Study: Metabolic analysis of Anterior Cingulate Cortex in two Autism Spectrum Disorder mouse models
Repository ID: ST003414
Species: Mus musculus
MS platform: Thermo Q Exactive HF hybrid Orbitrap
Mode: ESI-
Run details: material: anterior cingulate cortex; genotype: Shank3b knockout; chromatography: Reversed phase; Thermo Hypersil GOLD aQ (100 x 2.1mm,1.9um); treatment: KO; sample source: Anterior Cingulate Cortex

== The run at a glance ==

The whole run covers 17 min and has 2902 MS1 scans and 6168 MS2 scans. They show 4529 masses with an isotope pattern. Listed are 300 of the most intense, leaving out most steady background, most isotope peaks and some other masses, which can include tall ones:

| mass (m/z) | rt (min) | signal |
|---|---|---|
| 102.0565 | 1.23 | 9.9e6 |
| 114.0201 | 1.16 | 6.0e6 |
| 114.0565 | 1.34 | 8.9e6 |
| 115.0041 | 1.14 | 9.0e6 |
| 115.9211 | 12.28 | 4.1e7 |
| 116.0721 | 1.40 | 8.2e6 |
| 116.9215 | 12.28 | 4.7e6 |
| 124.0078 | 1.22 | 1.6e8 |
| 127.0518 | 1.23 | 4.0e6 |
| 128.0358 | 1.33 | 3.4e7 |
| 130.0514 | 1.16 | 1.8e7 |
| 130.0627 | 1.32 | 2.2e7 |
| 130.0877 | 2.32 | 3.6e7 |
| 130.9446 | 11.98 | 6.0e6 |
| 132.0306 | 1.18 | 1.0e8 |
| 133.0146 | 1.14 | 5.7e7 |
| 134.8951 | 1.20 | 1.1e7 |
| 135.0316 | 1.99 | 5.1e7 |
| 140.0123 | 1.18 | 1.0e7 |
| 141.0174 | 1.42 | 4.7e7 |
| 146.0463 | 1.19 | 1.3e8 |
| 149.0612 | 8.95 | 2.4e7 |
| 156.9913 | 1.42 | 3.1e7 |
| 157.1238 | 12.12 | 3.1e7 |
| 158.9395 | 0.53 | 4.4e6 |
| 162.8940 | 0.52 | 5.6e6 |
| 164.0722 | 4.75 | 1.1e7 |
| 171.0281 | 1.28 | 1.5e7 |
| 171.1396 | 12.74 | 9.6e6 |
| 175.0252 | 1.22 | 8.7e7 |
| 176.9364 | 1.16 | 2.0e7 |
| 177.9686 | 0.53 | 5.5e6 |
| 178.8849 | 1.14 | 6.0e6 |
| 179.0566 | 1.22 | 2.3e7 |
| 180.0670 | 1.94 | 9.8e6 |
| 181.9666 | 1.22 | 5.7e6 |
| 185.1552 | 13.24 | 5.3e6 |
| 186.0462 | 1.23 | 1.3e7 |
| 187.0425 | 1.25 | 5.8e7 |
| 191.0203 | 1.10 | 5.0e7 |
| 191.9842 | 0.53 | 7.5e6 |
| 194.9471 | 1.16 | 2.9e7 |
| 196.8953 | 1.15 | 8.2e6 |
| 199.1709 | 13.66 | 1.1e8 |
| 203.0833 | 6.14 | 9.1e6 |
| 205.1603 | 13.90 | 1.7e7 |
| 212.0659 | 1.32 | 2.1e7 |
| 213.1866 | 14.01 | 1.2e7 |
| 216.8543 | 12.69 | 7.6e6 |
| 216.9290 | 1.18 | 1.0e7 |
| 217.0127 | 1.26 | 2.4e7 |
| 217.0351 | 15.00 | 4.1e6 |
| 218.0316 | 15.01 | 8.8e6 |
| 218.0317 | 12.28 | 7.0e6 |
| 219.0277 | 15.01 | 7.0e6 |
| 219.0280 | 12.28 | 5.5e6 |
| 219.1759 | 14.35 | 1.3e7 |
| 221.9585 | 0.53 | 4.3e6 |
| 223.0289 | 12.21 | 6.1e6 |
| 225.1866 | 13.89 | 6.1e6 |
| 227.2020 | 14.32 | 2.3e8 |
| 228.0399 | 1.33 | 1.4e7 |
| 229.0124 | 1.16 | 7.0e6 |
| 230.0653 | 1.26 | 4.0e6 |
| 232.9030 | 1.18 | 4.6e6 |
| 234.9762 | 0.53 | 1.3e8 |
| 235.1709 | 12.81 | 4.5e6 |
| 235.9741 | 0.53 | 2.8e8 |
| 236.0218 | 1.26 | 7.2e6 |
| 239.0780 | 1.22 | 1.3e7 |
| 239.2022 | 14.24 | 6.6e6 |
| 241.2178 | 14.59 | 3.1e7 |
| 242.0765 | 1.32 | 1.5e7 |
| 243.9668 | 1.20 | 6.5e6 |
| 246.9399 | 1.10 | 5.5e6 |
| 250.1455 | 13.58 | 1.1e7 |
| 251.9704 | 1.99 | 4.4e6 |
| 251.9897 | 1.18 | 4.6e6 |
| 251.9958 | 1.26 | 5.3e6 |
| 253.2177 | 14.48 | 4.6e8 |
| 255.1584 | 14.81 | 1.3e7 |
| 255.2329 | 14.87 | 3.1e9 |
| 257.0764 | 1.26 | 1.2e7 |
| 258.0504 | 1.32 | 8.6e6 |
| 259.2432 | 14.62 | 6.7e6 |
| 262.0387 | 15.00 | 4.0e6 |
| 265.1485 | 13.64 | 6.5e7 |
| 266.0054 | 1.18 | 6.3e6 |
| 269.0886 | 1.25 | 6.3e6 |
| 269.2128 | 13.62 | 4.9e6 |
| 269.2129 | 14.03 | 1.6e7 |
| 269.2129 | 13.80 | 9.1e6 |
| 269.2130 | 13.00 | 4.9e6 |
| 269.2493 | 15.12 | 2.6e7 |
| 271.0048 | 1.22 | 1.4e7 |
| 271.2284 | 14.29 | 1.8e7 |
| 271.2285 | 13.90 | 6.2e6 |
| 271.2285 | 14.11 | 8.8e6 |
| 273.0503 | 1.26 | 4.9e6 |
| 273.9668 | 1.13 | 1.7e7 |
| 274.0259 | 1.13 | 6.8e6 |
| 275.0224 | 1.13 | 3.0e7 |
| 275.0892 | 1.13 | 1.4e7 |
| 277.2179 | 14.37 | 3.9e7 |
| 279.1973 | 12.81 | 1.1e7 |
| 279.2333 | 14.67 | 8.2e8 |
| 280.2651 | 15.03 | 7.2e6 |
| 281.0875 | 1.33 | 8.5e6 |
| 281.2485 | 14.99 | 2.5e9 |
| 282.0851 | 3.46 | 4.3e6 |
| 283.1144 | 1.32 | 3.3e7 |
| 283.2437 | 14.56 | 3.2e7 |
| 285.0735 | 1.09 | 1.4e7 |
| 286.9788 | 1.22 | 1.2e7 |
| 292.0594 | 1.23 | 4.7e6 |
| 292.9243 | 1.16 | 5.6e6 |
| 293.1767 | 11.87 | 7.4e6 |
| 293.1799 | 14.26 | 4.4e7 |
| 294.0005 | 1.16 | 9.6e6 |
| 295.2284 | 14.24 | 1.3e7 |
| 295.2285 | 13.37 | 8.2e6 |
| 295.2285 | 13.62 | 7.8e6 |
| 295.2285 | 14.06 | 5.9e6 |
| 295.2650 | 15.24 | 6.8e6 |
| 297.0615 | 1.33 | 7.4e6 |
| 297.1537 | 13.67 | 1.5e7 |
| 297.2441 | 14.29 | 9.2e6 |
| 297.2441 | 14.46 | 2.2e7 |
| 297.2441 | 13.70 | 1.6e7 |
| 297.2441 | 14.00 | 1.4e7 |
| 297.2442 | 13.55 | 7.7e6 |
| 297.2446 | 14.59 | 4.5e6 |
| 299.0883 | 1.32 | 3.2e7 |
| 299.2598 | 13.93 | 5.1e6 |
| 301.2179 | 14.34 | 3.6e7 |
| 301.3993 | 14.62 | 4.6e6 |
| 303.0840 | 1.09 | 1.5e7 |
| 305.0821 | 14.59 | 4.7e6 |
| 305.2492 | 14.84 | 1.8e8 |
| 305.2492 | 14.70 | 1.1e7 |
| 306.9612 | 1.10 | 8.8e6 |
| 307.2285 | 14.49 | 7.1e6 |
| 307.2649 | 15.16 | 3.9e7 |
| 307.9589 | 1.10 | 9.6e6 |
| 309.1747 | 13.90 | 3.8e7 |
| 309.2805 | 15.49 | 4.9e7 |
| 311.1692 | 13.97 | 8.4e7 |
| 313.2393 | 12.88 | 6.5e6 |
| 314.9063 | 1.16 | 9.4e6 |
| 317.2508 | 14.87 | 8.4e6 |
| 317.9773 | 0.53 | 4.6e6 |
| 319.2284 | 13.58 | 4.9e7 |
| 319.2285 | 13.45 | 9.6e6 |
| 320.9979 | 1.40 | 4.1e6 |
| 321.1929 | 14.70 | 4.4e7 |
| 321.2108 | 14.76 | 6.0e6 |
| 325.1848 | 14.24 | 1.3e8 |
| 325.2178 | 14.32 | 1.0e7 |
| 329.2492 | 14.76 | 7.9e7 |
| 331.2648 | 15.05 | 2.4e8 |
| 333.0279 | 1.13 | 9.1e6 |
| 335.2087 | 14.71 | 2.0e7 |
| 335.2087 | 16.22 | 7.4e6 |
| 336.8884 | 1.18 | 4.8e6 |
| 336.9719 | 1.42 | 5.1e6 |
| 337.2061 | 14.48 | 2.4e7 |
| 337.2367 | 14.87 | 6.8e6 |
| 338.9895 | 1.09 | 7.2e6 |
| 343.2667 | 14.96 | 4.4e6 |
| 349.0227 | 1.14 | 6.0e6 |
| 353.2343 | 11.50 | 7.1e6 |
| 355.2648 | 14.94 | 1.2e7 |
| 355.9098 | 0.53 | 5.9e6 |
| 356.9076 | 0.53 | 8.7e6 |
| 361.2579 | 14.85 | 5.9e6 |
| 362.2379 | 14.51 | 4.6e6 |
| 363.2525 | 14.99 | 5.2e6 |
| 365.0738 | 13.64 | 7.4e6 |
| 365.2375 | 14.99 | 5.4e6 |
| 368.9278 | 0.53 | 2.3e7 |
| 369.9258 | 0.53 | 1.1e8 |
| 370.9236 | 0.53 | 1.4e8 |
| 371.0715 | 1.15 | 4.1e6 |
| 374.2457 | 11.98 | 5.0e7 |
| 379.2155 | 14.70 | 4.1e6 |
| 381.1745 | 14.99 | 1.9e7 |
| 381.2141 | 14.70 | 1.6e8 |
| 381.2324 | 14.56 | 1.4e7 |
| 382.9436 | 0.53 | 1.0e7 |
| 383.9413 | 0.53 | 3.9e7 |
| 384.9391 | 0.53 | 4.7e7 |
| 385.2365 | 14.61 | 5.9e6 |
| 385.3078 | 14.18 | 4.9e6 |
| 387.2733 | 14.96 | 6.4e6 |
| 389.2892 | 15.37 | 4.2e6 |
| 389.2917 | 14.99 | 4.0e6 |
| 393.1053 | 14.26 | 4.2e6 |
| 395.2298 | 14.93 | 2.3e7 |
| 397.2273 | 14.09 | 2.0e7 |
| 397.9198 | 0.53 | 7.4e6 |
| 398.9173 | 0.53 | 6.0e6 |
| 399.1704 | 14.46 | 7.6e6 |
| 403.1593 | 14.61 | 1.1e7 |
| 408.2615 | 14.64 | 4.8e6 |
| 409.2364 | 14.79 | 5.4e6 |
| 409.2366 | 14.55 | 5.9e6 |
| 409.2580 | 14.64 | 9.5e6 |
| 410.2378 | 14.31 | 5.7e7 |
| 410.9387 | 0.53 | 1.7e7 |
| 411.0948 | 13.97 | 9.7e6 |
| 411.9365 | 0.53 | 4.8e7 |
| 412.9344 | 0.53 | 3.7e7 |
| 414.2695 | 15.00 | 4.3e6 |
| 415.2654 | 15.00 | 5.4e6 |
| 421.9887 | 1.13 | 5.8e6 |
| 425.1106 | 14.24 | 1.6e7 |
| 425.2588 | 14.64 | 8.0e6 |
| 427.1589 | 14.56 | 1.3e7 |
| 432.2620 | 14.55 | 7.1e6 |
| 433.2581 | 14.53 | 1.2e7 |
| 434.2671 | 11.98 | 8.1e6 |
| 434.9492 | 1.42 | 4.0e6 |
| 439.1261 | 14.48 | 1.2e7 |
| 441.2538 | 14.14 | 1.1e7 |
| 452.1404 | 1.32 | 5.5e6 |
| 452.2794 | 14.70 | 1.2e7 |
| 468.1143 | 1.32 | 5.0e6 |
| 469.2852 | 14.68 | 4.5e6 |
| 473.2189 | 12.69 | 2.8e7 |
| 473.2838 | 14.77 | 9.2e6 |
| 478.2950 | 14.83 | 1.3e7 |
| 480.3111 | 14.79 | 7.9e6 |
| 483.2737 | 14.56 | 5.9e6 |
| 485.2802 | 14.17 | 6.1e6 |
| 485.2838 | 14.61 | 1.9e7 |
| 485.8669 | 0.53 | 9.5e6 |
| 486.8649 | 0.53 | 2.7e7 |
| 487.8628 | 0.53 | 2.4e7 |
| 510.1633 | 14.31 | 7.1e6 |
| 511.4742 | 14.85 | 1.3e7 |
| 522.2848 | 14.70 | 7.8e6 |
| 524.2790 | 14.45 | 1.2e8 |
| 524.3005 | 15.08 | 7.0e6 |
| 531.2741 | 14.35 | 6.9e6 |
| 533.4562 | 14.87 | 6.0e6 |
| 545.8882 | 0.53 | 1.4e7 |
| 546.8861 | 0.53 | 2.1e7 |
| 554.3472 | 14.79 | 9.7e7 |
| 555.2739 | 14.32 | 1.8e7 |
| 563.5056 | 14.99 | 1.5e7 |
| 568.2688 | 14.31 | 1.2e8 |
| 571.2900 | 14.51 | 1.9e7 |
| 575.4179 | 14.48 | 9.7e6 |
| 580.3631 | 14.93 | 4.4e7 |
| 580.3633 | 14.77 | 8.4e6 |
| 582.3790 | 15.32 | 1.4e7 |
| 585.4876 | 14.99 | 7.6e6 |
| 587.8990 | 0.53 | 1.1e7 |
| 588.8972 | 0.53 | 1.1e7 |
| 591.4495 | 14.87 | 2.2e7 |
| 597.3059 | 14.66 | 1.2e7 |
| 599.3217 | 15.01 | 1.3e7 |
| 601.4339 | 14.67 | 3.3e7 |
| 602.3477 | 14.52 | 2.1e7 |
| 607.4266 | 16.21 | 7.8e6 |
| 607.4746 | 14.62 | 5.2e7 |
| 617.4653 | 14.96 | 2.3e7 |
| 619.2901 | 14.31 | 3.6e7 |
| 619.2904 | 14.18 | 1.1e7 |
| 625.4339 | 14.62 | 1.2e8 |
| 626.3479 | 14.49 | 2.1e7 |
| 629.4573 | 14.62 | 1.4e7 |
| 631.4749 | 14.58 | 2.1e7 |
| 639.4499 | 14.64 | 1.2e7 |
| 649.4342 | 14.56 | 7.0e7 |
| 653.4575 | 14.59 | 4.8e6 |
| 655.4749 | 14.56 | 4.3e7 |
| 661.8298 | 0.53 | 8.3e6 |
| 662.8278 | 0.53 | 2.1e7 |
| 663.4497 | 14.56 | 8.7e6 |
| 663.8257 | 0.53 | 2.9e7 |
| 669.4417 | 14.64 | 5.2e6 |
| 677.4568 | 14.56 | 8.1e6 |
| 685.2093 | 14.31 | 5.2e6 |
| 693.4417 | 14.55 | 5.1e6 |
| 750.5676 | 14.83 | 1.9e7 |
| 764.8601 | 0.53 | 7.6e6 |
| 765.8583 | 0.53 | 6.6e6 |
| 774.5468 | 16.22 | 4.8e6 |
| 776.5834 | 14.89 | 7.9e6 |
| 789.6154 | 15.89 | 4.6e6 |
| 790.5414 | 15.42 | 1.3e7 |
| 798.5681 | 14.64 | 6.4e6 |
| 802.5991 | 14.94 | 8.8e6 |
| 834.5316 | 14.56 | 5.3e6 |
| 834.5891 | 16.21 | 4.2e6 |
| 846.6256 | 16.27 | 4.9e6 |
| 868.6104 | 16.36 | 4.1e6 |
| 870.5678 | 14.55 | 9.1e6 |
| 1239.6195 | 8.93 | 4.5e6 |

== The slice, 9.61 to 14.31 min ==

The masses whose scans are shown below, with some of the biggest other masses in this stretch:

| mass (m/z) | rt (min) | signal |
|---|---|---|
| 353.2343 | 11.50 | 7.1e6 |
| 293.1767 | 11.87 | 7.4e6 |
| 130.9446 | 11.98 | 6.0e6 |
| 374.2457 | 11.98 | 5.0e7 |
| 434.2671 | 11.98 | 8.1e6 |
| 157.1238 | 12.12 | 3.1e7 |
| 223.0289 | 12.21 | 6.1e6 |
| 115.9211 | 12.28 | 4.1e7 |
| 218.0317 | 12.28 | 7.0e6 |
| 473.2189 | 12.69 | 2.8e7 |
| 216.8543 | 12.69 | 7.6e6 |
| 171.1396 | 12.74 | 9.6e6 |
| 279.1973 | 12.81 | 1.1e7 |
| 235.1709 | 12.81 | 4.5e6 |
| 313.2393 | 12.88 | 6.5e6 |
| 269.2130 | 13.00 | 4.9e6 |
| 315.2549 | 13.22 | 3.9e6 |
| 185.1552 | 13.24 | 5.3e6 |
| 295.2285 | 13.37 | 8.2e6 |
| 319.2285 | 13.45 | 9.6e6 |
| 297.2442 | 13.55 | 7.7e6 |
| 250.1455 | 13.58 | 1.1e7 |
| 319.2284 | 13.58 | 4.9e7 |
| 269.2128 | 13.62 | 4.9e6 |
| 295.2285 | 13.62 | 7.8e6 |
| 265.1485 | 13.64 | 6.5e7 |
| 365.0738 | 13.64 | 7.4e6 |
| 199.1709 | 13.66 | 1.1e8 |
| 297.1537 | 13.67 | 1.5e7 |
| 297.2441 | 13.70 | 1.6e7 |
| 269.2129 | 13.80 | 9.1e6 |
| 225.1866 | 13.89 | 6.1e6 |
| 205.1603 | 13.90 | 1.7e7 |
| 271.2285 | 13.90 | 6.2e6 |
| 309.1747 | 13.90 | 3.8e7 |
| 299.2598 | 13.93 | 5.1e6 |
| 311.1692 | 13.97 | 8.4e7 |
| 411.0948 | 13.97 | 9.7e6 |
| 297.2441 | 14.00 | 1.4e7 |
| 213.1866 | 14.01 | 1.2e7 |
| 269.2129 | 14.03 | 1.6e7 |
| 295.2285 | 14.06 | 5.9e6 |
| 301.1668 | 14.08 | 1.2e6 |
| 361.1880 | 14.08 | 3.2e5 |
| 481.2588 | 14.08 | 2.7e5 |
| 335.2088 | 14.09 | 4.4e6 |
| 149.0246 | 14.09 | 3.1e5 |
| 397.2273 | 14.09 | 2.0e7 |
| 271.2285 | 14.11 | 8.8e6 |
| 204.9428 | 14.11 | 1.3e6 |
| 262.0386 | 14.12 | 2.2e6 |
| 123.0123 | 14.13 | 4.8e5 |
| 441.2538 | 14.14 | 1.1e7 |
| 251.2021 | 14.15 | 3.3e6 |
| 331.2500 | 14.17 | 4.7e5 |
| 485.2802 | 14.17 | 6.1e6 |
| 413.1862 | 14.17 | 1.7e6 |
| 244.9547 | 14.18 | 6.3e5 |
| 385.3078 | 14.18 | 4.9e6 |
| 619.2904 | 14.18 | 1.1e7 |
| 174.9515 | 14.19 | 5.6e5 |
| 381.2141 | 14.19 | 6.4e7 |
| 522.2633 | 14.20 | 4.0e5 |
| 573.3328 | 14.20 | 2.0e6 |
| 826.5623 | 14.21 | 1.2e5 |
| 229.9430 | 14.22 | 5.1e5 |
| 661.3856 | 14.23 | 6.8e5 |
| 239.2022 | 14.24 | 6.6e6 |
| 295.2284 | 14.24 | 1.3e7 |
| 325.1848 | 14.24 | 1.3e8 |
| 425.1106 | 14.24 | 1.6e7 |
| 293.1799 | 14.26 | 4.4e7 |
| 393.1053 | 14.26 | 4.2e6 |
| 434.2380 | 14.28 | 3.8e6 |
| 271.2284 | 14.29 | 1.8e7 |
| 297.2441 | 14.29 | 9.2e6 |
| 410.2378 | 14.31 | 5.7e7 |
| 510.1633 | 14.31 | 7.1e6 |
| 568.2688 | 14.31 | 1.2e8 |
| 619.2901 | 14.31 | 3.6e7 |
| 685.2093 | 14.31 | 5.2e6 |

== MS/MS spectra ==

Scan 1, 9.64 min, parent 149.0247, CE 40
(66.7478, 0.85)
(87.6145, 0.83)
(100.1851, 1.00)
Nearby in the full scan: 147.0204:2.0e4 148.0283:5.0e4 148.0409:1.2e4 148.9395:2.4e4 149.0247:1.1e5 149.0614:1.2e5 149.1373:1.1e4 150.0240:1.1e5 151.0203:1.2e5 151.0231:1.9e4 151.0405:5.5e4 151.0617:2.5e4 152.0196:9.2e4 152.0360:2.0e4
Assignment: Ion formula probably C8H5O3-. A better scan would help confirm this. Some main peaks are unassigned, so the spectrum may be mixed. The spectrum may be mixed.

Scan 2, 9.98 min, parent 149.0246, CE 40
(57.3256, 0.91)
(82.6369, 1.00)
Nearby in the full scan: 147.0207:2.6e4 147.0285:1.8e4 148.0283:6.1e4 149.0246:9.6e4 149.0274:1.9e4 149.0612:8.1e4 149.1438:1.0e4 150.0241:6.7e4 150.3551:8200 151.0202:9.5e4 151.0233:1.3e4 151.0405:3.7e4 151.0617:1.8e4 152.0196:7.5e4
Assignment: Ion formula probably C8H5O3-. A better scan would help confirm this. Some main peaks are unassigned, so the spectrum may be mixed. The spectrum may be mixed.

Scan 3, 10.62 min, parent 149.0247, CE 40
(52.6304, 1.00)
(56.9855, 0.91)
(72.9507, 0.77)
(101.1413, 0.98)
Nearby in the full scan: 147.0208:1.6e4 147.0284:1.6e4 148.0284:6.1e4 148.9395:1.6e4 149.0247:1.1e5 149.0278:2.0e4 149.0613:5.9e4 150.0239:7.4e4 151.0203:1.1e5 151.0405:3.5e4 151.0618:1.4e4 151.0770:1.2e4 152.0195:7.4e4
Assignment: The ion is C8H5O3-. Some main peaks are unassigned, so the spectrum may be mixed.

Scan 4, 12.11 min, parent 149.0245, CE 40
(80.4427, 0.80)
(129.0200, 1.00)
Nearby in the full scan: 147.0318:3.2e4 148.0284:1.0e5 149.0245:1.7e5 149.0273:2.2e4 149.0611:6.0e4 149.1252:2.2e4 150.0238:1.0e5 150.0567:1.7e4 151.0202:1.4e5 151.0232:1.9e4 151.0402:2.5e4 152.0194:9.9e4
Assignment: Ion formula probably C8H5O3-. A better scan would help confirm this. Some main peaks are unassigned, so the spectrum may be mixed.

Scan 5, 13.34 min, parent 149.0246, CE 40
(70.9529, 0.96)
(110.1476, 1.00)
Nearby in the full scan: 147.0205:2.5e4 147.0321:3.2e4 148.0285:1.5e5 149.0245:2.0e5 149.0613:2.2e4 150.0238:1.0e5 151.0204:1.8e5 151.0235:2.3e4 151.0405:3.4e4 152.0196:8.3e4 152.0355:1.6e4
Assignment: The ion is C8H5O3-. A better scan would help confirm this. Some main peaks are unassigned, so the spectrum may be mixed.

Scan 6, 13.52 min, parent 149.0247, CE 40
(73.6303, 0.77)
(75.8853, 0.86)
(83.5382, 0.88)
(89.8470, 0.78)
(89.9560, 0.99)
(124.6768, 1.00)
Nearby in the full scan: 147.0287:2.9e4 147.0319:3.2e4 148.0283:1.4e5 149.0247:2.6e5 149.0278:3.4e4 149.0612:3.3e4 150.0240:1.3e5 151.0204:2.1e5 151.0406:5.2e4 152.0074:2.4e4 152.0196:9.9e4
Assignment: The ion is C8H5O3-. A better scan would help confirm this. Some main peaks are unassigned, so the spectrum may be mixed.

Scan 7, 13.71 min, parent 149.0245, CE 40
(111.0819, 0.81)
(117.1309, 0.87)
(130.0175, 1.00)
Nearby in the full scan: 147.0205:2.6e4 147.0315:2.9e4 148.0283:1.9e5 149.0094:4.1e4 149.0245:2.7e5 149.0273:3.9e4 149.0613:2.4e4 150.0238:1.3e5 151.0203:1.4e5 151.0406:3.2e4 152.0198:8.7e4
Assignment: Ion formula probably C8H5O3-. Some main peaks are unassigned, so the spectrum may be mixed.

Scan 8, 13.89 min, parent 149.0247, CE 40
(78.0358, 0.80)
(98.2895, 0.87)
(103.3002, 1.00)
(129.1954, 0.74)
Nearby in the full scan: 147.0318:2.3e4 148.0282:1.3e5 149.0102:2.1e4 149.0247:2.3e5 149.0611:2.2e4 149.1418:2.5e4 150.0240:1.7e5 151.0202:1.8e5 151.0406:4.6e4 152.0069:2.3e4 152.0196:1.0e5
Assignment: Ion formula probably C8H5O3-. A better scan would help confirm this. Some main peaks are unassigned, so the spectrum may be mixed.

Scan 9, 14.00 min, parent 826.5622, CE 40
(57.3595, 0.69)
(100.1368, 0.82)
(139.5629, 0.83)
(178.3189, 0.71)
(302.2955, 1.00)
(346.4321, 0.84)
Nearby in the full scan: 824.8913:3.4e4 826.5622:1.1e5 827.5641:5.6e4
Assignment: Ion formula probably C45H81NO10P-. A better scan would help confirm this. Some main peaks are unassigned, so the spectrum may be mixed.

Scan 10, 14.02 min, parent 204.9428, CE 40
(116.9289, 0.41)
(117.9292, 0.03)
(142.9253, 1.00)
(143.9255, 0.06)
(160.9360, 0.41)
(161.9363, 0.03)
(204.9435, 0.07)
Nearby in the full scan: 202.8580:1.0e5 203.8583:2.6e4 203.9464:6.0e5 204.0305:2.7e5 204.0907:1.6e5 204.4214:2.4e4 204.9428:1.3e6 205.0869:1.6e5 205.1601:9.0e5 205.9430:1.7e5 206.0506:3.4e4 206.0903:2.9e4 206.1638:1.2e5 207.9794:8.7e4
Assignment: Likely inorganic or metal-containing ion. (p = 0.80)

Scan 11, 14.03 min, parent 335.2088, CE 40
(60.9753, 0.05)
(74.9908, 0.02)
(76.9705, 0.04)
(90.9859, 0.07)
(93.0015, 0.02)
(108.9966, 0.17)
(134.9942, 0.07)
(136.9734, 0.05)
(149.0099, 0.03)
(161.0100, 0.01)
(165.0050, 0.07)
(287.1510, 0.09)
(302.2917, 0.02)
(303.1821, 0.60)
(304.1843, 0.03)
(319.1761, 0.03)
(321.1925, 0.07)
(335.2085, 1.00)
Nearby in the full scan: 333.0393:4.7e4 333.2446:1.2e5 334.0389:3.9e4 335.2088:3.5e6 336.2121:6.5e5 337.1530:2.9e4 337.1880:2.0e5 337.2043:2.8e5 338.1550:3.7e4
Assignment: Neutral losses: CH4O to 303.1821. Tentative formulas, best first: C16H31O7-, score 0.83. If right, neutral C16H32O7, [M-H]-. Under C16H31O7-: fragments: 321.1925 C15H29O7-, 319.1761 C15H27O7-, 303.1821 C15H27O6-, 287.1510 C14H23O6-, 165.0050 C4H5O7-, 149.0099 C4H5O6-, 134.9942 C3H3O6-.

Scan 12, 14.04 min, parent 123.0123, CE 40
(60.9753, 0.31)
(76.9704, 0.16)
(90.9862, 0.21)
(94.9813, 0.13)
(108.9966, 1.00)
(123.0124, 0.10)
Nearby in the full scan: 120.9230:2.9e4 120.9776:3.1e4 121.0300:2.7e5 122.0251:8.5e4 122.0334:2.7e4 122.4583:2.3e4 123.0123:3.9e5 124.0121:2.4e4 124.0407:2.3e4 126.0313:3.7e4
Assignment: Ion formula probably C3H7O3S-. (p = 0.63).
Annotated peaks:
m/z 123.0124 precursor
m/z 108.9966 C2H5O3S- loss of CH2
m/z 94.9813 CH3O3S- loss of C2H4
m/z 90.9862 C2H3O2S- loss of CH4O
m/z 76.9704 CHO2S- loss of C2H6O
m/z 60.9753 CHOS- loss of C2H6O2

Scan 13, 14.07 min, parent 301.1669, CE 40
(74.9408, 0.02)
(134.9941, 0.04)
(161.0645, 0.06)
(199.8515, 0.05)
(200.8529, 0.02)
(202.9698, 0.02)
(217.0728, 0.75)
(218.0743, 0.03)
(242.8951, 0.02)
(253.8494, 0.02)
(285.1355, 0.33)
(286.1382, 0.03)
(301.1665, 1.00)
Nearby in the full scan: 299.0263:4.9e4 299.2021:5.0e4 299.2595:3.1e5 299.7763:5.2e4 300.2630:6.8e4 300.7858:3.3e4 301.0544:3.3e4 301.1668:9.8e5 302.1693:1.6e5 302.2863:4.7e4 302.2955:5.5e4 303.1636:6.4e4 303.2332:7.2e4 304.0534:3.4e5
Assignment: Tentative formulas, best first: C15H25O6-, score 0.84. If right, neutral C15H26O6, [M-H]-. Under C15H25O6-: fragment formulas: 285.1355 C14H21O6-, 217.0728 C9H13O6-, 134.9941 C3H3O6-.

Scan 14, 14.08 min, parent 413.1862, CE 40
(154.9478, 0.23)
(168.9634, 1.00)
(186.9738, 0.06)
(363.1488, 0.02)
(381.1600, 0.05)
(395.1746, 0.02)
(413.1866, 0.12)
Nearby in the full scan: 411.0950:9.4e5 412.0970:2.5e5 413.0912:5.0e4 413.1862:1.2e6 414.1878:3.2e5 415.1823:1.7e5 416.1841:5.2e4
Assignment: Tentative formulas, best first: C17H33O9S-, score 0.22.

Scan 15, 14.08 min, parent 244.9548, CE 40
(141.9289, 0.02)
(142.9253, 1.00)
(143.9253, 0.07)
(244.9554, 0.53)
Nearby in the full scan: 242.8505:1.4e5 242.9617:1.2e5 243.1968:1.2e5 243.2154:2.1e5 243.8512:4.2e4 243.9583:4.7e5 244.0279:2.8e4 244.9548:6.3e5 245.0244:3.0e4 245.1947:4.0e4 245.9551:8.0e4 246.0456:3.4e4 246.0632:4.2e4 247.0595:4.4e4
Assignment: Likely inorganic or metal-containing ion. A better scan would help confirm this. (p = 0.78)

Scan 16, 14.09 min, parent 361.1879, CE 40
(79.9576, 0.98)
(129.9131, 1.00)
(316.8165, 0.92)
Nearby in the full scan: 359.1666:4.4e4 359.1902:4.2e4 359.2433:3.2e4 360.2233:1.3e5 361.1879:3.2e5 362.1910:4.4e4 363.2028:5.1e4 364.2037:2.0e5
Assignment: Ion formula probably C17H29O8-.

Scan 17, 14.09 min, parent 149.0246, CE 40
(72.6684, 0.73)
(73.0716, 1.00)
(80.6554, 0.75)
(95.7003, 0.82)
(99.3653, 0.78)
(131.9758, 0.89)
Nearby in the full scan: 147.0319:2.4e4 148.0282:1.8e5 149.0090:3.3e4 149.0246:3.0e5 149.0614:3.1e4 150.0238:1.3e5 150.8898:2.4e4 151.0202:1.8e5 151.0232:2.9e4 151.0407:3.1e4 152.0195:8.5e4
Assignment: Ion formula probably C8H5O3-. A better scan would help confirm this. Some main peaks are unassigned, so the spectrum may be mixed.

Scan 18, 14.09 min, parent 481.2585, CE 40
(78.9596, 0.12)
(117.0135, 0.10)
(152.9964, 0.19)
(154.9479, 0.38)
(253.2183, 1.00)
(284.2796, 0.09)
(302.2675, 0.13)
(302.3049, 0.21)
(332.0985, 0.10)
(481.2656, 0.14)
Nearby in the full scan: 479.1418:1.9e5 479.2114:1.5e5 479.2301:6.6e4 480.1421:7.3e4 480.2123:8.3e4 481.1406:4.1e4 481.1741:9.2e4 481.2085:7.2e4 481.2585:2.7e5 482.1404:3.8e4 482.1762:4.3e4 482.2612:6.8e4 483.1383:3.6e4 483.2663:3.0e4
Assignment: Probably LPG 16:1, C22H43O9P, as [M-H]-. (p = 0.80).
Annotated peaks:
m/z 253.2183 C16H29O2-
m/z 152.9964 C3H6O5P-
m/z 78.9596 O3P-

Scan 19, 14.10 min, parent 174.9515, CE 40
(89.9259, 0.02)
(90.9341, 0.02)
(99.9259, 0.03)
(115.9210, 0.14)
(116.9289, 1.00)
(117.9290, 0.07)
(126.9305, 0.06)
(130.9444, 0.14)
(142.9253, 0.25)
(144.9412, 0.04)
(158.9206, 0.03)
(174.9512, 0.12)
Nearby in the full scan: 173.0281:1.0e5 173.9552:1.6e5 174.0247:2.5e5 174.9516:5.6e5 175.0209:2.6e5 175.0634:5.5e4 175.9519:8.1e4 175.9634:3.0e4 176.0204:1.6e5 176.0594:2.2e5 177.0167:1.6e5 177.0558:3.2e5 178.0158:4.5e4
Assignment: Likely inorganic or metal-containing ion. (p = 0.80)

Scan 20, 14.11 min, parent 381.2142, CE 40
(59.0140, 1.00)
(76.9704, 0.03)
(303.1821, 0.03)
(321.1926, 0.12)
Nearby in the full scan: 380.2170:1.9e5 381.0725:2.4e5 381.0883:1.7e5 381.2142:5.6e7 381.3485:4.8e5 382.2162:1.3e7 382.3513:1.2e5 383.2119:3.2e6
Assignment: Neutral losses: C2H4O2 to 321.1926. Tentative formulas, best first: C17H33O9-, score 0.89. Under C17H33O9-: fragments: 321.1926 C15H29O7-, 59.0140 C2H3O2-.

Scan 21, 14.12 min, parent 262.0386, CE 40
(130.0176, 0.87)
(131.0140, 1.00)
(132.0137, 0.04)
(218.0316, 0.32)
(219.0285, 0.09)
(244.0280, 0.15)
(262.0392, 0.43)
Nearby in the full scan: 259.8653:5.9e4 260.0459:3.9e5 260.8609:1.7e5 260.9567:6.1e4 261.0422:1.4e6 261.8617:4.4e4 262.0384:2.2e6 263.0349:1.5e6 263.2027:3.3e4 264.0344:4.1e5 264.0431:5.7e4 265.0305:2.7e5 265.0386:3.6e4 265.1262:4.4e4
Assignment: Likely metal adduct ion. (p = 0.60)

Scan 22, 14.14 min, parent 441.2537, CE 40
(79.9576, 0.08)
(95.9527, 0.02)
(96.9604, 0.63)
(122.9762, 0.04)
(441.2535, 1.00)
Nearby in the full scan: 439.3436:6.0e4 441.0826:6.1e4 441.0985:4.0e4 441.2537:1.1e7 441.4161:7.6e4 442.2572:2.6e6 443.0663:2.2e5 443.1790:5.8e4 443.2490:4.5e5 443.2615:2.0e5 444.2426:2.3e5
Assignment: [M-H]- of C20H42O8S; a weak lead is CCCCCCCCCCCCOCCOCCOCCOCCOS(=O)(=O)O or something close to it. (p = 0.59). Likely class: Organic sulfuric acids and derivatives.
Annotated peaks:
m/z 441.2535 precursor
m/z 122.9762 C2H3O4S-
m/z 96.9604 HO4S-

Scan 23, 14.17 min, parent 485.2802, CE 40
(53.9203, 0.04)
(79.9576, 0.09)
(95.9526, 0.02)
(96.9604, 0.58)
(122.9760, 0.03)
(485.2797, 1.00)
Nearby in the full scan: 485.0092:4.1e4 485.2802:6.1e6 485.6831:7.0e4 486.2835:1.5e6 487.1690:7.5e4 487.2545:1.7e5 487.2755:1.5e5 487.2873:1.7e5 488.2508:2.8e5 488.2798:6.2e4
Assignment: [M-H]- of C22H46O9S; a weak lead is C12-alkyl-5-ethoxy-sulfate, CCCCCCCCCCCCOCCOCCOCCOCCOCCOS(=O)(=O)O or something close to it. (p = 0.51). Likely class: Organic sulfuric acids and derivatives.
Annotated peaks:
m/z 485.2797 precursor
m/z 122.9760 C2H3O4S-
m/z 96.9604 HO4S-

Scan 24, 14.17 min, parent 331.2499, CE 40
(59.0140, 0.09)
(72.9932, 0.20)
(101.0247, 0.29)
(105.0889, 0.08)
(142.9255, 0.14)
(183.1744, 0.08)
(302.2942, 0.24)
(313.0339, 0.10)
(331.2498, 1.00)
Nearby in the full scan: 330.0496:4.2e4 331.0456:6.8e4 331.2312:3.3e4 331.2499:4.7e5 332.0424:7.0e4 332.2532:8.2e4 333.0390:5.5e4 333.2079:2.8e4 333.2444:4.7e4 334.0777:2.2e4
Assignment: Ion formula probably C18H35O5-. A better scan would help confirm this.

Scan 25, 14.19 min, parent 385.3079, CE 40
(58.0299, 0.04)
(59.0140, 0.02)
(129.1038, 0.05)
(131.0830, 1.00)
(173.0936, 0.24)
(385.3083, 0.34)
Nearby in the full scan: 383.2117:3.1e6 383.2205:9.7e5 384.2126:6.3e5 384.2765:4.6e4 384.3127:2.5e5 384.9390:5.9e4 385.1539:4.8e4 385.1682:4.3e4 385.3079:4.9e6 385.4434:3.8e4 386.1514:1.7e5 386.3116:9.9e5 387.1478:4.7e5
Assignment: [M-H]- of C21H42N2O4; probably 3-hydroxyhexadecanoyl ornithine, CCCCCCCCCCCCCC(O)CC(=O)NC(CCCN)C(=O)O or a near isomer. (p = 0.83). Likely class: Carboxylic acids and derivatives.
Structure candidates for C21H42N2O4 [M-H]-, most likely first:
0.50 3-hydroxyhexadecanoyl ornithine, CCCCCCCCCCCCCC(O)CC(=O)NC(CCCN)C(=O)O
0.50 none of these
Annotated peaks:
m/z 385.3083 precursor
m/z 173.0936 C7H13N2O3-
m/z 131.0830 C5H11N2O2-
m/z 129.1038 C6H13N2O-
m/z 58.0299 C2H4NO-

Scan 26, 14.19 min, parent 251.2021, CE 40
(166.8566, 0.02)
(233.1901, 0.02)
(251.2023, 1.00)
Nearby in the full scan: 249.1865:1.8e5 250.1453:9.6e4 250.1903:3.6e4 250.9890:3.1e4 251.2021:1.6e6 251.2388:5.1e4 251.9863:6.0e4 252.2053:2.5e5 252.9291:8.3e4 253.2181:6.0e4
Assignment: Ion formula probably C16H27O2-. A better scan would help confirm this.

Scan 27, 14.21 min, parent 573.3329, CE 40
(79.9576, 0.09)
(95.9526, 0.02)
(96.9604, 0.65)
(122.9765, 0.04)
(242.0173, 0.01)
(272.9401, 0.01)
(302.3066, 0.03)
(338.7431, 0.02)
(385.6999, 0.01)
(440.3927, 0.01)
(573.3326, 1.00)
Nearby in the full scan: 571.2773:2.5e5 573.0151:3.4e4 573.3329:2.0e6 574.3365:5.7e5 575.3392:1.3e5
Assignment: C26H53O11S-; most likely C26H54O11S as [M-H]-. No structure assigned. (p = 0.83). Likely class: Organic sulfuric acids and derivatives.
Structure candidates for C26H54O11S [M-H]-, most likely first:
0.46 CCCCCCCCCCCCOCCOCCOCCOCCOCCOCCOCCOS(=O)(=O)O
0.54 none of these
Annotated peaks:
m/z 573.3326 precursor
m/z 122.9765 C2H3O4S-
m/z 96.9604 HO4S-

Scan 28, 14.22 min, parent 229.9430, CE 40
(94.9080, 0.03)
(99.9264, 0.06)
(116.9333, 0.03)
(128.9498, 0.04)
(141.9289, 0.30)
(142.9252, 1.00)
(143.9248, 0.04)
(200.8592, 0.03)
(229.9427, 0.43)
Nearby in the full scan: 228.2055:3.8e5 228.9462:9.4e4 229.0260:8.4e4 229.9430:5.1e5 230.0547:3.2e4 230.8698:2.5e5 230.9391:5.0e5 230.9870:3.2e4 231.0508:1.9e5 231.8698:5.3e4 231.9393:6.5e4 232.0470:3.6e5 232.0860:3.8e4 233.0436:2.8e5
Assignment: Likely inorganic or metal-containing ion. (p = 0.80)

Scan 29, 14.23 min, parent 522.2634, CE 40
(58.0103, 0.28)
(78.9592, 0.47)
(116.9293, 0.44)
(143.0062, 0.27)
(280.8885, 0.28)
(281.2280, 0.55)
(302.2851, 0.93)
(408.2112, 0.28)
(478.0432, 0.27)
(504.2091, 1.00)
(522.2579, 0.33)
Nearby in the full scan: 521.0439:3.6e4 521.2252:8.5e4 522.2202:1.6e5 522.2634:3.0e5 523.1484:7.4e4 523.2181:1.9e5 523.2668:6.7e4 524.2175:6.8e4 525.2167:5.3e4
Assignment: The ion is C27H41NO7P-. This ion alone may not settle the call. (p = 0.92).
Annotated peaks:
m/z 302.2851 C21H36N-
m/z 281.2280 C21H29-
m/z 78.9592 O3P-

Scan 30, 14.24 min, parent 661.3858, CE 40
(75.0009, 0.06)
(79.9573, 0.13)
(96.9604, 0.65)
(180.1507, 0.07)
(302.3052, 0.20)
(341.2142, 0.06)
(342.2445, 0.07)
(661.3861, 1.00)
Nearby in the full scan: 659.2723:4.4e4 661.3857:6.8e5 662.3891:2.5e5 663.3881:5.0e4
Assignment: C30H61O13S-; most likely C30H62O13S as [M-H]-. No structure assigned. A better scan would help confirm this. (p = 0.80).
Structure candidates for C30H62O13S [M-H]-, most likely first:
0.34 CCCCCCCCCCCCOCCOCCOCCOCCOCCOCCOCCOCCOCCOS(=O)(=O)O
0.66 none of these
Annotated peaks:
m/z 661.3861 precursor
m/z 341.2142 C22H29O3-
m/z 96.9604 HO4S-

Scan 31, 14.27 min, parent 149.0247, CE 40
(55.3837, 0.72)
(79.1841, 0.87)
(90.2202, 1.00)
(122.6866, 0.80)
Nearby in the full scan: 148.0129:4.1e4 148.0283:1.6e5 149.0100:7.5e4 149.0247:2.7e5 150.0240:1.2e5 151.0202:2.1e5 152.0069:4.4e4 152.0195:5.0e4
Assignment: Ion formula probably C8H5O3-. A better scan would help confirm this. Some main peaks are unassigned, so the spectrum may be mixed.

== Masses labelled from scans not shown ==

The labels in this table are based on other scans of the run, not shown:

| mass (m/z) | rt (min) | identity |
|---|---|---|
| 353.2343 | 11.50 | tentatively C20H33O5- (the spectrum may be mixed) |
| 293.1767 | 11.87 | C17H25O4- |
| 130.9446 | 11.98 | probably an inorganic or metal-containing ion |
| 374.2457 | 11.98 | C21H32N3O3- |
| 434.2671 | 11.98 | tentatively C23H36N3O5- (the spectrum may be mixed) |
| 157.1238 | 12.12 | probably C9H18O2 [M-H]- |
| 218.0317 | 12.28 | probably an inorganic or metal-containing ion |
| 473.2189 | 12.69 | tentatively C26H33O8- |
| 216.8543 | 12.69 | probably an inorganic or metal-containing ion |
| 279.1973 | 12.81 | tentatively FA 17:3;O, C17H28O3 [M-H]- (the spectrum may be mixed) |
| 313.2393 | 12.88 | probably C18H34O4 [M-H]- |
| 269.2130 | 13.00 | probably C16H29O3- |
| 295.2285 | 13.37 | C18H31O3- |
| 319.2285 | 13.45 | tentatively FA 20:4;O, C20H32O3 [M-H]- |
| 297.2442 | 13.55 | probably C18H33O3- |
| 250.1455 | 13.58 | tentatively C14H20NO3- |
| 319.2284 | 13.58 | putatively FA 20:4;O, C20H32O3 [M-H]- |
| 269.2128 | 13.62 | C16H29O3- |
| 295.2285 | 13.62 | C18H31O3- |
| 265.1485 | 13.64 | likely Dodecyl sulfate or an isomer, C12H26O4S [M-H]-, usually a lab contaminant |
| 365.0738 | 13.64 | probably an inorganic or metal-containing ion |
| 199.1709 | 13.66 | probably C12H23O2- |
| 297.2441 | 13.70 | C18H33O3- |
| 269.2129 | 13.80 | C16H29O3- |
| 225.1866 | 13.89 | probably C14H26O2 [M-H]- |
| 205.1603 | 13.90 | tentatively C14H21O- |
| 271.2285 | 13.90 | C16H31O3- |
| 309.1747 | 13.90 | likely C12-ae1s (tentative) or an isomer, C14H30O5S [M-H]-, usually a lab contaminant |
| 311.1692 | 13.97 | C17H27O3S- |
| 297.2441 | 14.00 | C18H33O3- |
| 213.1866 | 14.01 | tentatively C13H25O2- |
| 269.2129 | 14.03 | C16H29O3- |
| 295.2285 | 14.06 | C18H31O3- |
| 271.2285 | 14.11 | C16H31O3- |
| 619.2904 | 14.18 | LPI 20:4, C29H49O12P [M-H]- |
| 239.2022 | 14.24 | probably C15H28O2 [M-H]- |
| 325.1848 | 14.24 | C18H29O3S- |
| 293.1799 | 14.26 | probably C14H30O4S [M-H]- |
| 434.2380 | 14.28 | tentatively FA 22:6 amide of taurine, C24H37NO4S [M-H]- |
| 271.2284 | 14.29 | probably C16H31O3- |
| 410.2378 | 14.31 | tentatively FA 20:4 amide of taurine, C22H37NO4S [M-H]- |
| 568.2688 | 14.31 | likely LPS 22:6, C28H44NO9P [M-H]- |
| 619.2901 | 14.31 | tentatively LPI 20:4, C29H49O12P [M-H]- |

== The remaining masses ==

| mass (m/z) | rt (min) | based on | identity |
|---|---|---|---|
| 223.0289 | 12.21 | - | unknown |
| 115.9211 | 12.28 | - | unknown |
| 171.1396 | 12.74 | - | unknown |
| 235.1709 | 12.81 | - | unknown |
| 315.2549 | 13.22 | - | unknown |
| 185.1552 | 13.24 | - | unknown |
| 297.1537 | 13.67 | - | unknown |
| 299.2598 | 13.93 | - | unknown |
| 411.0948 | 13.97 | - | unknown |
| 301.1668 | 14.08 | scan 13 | unknown |
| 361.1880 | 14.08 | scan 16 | tentatively C17H29O8- |
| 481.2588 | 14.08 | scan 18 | likely LPG 16:1, C22H43O9P [M-H]- |
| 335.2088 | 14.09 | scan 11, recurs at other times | unknown (perhaps background, or a peak's tail) |
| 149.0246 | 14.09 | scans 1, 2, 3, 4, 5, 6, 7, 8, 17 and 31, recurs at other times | tentatively C8H5O3- (the spectrum may be mixed) (perhaps background, or a peak's tail) |
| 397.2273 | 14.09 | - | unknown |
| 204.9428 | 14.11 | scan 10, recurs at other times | probably an inorganic or metal-containing ion (perhaps background, or a peak's tail) |
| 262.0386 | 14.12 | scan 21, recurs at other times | probably a metal adduct ion (perhaps background, or a peak's tail) |
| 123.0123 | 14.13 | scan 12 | tentatively C3H7O3S- |
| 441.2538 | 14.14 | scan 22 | tentatively CCCCCCCCCCCCOCCOCCOCCOCCOS(=O)(=O)O or an isomer, C20H42O8S [M-H]-, usually a lab contaminant |
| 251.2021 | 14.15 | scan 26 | tentatively C16H27O2- |
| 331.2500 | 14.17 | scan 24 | tentatively C18H35O5- |
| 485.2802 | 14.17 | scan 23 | tentatively C12-alkyl-5-ethoxy-sulfate or an isomer, C22H46O9S [M-H]-, usually a lab contaminant |
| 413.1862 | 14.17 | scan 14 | unknown |
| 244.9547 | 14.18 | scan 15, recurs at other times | probably an inorganic or metal-containing ion (perhaps background, or a peak's tail) |
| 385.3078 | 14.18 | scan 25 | likely 3-hydroxyhexadecanoyl ornithine or an isomer, C21H42N2O4 [M-H]- |
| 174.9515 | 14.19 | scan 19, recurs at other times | probably an inorganic or metal-containing ion (perhaps background, or a peak's tail) |
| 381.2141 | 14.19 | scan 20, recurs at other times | unknown (perhaps background, or a peak's tail) |
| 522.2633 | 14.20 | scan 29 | probably C27H41NO7P- |
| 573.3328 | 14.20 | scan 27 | probably C26H54O11S [M-H]- |
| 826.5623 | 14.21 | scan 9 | tentatively C45H81NO10P- (the spectrum may be mixed) |
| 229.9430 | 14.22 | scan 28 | probably an inorganic or metal-containing ion |
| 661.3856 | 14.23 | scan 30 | probably C30H62O13S [M-H]- |
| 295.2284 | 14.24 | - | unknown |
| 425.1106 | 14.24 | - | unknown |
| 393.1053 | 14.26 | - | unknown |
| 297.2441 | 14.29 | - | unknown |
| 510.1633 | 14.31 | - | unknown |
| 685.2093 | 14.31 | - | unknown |